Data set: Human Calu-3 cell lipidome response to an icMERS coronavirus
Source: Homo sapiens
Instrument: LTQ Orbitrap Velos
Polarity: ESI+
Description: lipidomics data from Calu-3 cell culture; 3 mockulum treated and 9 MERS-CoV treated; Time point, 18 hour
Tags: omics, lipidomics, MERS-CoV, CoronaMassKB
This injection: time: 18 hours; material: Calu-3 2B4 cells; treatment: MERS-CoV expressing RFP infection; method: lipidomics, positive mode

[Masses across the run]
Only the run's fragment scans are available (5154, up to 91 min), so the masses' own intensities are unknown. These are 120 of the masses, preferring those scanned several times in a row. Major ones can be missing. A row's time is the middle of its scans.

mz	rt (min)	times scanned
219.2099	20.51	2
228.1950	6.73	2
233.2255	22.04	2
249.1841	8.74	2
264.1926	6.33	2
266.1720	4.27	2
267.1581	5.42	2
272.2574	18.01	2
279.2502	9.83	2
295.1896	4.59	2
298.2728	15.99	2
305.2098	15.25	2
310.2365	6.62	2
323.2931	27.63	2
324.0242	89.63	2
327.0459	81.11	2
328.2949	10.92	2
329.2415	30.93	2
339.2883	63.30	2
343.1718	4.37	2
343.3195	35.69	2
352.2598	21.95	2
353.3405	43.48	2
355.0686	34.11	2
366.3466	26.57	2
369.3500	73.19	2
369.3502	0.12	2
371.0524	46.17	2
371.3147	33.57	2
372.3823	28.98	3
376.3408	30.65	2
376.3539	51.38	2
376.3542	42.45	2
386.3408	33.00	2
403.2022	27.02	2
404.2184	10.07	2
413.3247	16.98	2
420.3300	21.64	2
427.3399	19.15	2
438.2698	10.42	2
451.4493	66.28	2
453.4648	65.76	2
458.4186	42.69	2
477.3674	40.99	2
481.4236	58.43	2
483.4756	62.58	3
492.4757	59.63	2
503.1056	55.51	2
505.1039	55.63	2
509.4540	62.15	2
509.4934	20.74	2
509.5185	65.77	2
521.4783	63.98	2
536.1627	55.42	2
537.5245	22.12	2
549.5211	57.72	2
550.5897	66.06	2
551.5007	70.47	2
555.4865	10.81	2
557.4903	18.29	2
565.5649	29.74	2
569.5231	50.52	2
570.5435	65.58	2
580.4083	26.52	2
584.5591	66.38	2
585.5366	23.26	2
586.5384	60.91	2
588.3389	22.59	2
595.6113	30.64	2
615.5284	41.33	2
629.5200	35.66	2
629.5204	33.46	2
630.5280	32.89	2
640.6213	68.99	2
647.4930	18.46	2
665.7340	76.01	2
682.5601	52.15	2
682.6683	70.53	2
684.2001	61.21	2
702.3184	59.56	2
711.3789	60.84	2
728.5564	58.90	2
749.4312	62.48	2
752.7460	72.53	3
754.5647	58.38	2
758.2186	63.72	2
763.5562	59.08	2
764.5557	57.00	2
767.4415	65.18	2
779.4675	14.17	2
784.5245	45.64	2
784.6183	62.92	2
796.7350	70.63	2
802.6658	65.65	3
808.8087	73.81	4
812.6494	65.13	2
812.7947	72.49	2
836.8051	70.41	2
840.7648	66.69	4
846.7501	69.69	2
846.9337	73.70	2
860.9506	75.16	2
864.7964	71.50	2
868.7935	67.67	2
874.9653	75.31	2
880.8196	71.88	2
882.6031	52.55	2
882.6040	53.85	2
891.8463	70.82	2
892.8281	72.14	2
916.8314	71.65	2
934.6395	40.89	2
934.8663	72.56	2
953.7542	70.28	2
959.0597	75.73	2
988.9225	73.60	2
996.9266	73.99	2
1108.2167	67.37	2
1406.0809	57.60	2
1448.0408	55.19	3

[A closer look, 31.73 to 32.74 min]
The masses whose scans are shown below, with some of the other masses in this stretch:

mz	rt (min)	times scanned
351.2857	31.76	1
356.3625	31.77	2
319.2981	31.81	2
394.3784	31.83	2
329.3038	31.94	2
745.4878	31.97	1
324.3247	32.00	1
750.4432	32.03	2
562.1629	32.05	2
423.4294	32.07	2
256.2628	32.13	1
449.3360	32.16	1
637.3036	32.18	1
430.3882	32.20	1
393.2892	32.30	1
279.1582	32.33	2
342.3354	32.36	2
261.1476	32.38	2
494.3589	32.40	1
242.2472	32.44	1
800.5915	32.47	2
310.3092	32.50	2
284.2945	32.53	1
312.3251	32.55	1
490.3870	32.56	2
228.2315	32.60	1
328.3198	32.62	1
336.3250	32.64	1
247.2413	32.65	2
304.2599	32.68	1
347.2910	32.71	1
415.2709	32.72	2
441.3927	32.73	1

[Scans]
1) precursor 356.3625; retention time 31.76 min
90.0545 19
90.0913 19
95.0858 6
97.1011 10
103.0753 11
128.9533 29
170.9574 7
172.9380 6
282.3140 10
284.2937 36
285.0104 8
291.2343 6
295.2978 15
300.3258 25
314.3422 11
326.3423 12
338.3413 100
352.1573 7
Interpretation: Fragments with one fitting formula: 103.0753 C5H11O2+, 97.1011 C7H13+, 95.0858 C7H11+, 90.0913 C4H12NO+, 90.0545 C3H8NO2+.

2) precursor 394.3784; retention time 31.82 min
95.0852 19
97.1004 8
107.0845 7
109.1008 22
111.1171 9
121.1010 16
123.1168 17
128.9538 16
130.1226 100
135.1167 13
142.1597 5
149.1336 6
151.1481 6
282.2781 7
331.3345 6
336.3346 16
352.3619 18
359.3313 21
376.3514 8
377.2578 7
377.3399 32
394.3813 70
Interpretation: Fragments with one fitting formula: 130.1226 C7H16NO+, 123.1168 C9H15+, 121.1010 C9H13+, 109.1008 C8H13+, 95.0852 C7H11+. Formula candidates: C24H48N3O+ 0.14.

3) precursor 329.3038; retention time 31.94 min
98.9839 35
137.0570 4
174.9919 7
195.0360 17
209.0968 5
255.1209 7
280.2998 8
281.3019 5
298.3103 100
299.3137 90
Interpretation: The ion is C20H41O3+. A better scan would help confirm this.

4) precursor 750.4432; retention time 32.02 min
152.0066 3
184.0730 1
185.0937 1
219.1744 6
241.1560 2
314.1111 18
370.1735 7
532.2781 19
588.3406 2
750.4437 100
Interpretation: Assigned product ions: 532.2781 C29H39N3NaO5+, 370.1735 C18H25N3NaO4+, 314.1111 C14H17N3NaO4+, 219.1744 C15H23O+. C44H61N3NaO6+; most likely C44H61N3O6 as [M+Na]+. No structure assigned. Confidence 0.86.
Structure candidates for C44H61N3O6 [M+Na]+, most likely first:
CC(C)(C)c1cc(Cn2c(=O)n(Cc3cc(C(C)(C)C)c(O)c(C(C)(C)C)c3)c(=O)n(Cc3cc(C(C)(C)C)c(O)c(C(C)(C)C)c3)c2=O)ccc1O (24%)
CCCCc1cc(O)ccc1Cn1c(=O)n(Cc2cc(CCCC)c(O)c(CCCC)c2)c(=O)n(Cc2cc(CCCC)c(O)c(CCCC)c2)c1=O (3%)
other (73%)

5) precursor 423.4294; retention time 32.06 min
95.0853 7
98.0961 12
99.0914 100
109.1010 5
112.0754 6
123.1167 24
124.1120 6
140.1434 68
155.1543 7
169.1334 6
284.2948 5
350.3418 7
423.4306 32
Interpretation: Fragments: 350.3418 C23H44NO+, 155.1543 C9H19N2+, 140.1434 C9H18N+, 123.1167 C9H15+, 99.0914 C5H11N2+, 98.0961 C6H12N+. Tentatively N-(2,2,6,6-tetramethylpiperidin-4-yl)octadecanamide, CCCCCCCCCCCCCCCCCC(=O)NC1CC(C)(C)NC(C)(C)C1 or a related isomer (C27H54N2O, [M+H]+). Confidence 0.65.

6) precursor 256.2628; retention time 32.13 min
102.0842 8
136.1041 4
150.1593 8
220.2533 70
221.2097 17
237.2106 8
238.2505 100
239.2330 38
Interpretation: The ion is C16H34NO+.

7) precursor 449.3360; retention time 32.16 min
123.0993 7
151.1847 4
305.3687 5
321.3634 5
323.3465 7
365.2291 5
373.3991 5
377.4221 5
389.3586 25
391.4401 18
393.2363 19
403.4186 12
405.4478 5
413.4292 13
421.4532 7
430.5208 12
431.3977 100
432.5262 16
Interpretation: Tentative composition C26H45N2O4+. A better scan would help confirm this. Some main peaks are unassigned, so the spectrum may be mixed.

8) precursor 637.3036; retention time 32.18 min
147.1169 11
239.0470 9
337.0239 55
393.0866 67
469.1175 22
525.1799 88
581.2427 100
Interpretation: Mass differences fit C4H8 to 581.2427. Peaks explained: 581.2427 C29H43O8P2+, 525.1799 C25H35O8P2+, 393.0866 C15H23O8P2+. Tentative composition C33H51O8P2+. Confidence 0.58.
Structure candidates for C33H50O8P2 [M+H]+, most likely first:
CC(C)(C)c1ccc(OP2(=O)OCC3(CO2)COP(=O)(Oc2ccc(C(C)(C)C)cc2C(C)(C)C)OC3)c(C(C)(C)C)c1 (28%)
other (72%)

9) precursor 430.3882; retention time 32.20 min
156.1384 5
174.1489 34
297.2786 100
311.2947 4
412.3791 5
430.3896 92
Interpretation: C25H52NO4+; most likely C25H51NO4 as [M+H]+. No structure assigned. Confidence 0.98. Likely class: Fatty Acyls.
Structure candidates for C25H51NO4 [M+H]+, most likely first:
CCCCCCCCCCCCCCCC(=O)OC(C)CN(CC(C)O)CC(C)O (in silico) (17%)
other (83%)

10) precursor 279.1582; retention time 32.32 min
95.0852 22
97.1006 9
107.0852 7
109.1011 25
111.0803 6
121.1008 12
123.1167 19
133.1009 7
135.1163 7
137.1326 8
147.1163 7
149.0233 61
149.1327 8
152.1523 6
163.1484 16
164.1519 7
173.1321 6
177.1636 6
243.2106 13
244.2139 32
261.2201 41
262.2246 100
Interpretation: Peaks explained: 149.0233 C8H5O3+, 123.1167 C9H15+, 109.1011 C8H13+, 95.0852 C7H11+. C16H23O4+; most likely C16H22O4 as [M+H]+. No structure assigned.

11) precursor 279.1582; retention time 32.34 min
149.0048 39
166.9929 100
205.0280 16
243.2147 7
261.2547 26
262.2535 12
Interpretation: The ion is C16H23O4+. A better scan would help confirm this. Some main peaks are unassigned, so the spectrum may be mixed.

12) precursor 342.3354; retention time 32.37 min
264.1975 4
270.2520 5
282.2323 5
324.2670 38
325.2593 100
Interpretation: The ion is C21H44NO2+. A better scan would help confirm this. Some main peaks are unassigned, so the spectrum may be mixed.

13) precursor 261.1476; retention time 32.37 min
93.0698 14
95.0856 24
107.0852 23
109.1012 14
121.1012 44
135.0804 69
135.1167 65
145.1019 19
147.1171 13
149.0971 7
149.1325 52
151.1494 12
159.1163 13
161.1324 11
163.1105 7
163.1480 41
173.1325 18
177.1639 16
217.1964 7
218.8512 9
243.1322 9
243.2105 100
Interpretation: Assigned ions: 163.1480 C12H19+, 149.1325 C11H17+, 135.1167 C10H15+, 135.0804 C9H11O+, 121.1012 C9H13+, 95.0856 C7H11+. Tentative composition C16H21O3+. Confidence 0.81.

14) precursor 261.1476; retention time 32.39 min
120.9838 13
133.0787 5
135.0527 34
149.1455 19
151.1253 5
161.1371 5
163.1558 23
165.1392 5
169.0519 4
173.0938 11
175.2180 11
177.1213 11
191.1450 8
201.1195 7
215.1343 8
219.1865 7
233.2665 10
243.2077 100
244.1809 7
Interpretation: Tentative composition C16H21O3+. A better scan would help confirm this. Some main peaks are unassigned, so the spectrum may be mixed.

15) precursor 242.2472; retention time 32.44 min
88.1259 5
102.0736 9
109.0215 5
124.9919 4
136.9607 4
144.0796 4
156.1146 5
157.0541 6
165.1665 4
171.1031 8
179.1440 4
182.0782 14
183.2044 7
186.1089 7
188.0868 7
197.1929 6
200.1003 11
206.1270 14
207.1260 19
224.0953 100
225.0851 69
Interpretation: Tentative composition C15H32NO+. A better scan would help confirm this. Some main peaks are unassigned, so the spectrum may be mixed.

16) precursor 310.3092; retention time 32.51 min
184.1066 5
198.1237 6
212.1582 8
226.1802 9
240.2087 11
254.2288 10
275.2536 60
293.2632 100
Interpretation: Tentative composition C20H40NO+. A better scan would help confirm this. Some main peaks are unassigned, so the spectrum may be mixed.

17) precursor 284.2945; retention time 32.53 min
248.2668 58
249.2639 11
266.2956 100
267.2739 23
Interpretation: Tentative composition C18H38NO+. A better scan would help confirm this. Some main peaks are unassigned, so the spectrum may be mixed.

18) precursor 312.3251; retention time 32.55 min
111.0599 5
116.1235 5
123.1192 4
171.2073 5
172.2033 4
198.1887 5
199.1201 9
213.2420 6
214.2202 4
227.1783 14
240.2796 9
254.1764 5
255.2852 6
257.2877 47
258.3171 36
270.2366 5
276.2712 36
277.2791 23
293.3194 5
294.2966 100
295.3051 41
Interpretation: Tentative composition C20H42NO+. Some main peaks are unassigned, so the spectrum may be mixed.

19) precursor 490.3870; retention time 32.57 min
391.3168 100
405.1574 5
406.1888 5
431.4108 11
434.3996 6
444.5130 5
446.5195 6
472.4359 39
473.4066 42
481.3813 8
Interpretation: Tentative composition C30H52NO4+.

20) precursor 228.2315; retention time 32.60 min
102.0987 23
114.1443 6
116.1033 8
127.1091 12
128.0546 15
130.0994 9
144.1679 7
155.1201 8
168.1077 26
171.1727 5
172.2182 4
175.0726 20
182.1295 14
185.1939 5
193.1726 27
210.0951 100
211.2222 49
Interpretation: Tentative composition C14H30NO+. Some main peaks are unassigned, so the spectrum may be mixed.

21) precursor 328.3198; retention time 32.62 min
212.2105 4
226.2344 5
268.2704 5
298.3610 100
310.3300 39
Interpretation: Tentative composition C20H42NO2+. Some main peaks are unassigned, so the spectrum may be mixed.

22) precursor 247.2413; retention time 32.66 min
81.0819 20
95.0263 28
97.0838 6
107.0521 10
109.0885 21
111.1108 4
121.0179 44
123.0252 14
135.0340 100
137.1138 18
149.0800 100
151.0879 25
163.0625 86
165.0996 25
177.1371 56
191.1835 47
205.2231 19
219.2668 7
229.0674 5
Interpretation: The ion is C18H31+. A better scan would help confirm this. Some main peaks are unassigned, so the spectrum may be mixed.

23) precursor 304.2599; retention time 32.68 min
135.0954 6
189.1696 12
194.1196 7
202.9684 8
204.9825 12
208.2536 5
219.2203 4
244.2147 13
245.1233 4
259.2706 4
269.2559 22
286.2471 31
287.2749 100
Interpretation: Tentative composition C18H35NNaO+. This ion alone may not settle the call. Some main peaks are unassigned, so the spectrum may be mixed.

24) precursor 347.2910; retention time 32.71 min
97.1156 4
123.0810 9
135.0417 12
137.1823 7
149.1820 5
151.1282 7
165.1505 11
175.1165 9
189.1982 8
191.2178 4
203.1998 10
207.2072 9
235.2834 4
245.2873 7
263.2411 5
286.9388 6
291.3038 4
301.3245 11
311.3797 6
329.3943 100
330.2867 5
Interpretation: Tentative composition C21H40NaO2+. This ion alone may not settle the call. Some main peaks are unassigned, so the spectrum may be mixed.

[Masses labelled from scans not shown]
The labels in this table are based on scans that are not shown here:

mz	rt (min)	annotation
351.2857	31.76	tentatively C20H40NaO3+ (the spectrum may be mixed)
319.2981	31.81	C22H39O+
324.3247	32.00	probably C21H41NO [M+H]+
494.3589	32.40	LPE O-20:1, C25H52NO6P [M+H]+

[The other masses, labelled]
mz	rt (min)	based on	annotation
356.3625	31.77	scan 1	not assigned
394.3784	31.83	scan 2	not assigned
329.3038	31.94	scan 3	probably C20H41O3+
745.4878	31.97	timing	probably [M+NH4]+ of the molecule that gives 750.4432 (C44H61N3O6)
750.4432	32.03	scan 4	probably C44H61N3O6 [M+Na]+
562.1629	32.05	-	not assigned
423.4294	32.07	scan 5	tentatively N-(2,2,6,6-tetramethylpiperidin-4-yl)octadecanamide or an isomer, C27H54N2O [M+H]+, usually a lab contaminant
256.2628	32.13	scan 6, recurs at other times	probably C16H34NO+ (perhaps background, or a peak's tail)
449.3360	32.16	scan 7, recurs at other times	tentatively C26H45N2O4+ (the spectrum may be mixed) (perhaps background, or a peak's tail)
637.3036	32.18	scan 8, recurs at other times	tentatively C33H51O8P2+ (perhaps background, or a peak's tail)
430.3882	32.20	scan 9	probably C25H51NO4 [M+H]+
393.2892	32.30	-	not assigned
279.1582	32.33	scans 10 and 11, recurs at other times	probably C16H22O4 [M+H]+ (perhaps background, or a peak's tail)
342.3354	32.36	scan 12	probably C21H44NO2+ (the spectrum may be mixed)
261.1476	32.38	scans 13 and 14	tentatively C16H21O3+
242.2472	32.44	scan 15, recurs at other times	tentatively C15H32NO+ (the spectrum may be mixed) (perhaps background, or a peak's tail)
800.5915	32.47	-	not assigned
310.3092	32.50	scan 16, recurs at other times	tentatively C20H40NO+ (the spectrum may be mixed) (perhaps background, or a peak's tail)
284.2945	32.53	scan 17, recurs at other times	tentatively C18H38NO+ (the spectrum may be mixed) (perhaps background, or a peak's tail)
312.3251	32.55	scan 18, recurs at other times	tentatively C20H42NO+ (the spectrum may be mixed) (perhaps background, or a peak's tail)
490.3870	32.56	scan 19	tentatively C30H52NO4+
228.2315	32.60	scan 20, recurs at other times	tentatively C14H30NO+ (the spectrum may be mixed) (perhaps background, or a peak's tail)
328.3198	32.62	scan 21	tentatively C20H42NO2+ (the spectrum may be mixed)
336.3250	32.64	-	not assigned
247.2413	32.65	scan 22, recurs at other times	probably C18H31+ (the spectrum may be mixed) (perhaps background, or a peak's tail)
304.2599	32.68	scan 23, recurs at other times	tentatively C18H35NNaO+ (the spectrum may be mixed) (perhaps background, or a peak's tail)
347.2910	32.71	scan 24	tentatively C21H40NaO2+ (the spectrum may be mixed)
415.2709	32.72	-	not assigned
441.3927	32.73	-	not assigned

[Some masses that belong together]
- At 32.03 min, 2 masses probably come from one molecule, C44H61N3O6: 750.4432 [M+Na]+ and 745.4878 [M+NH4]+.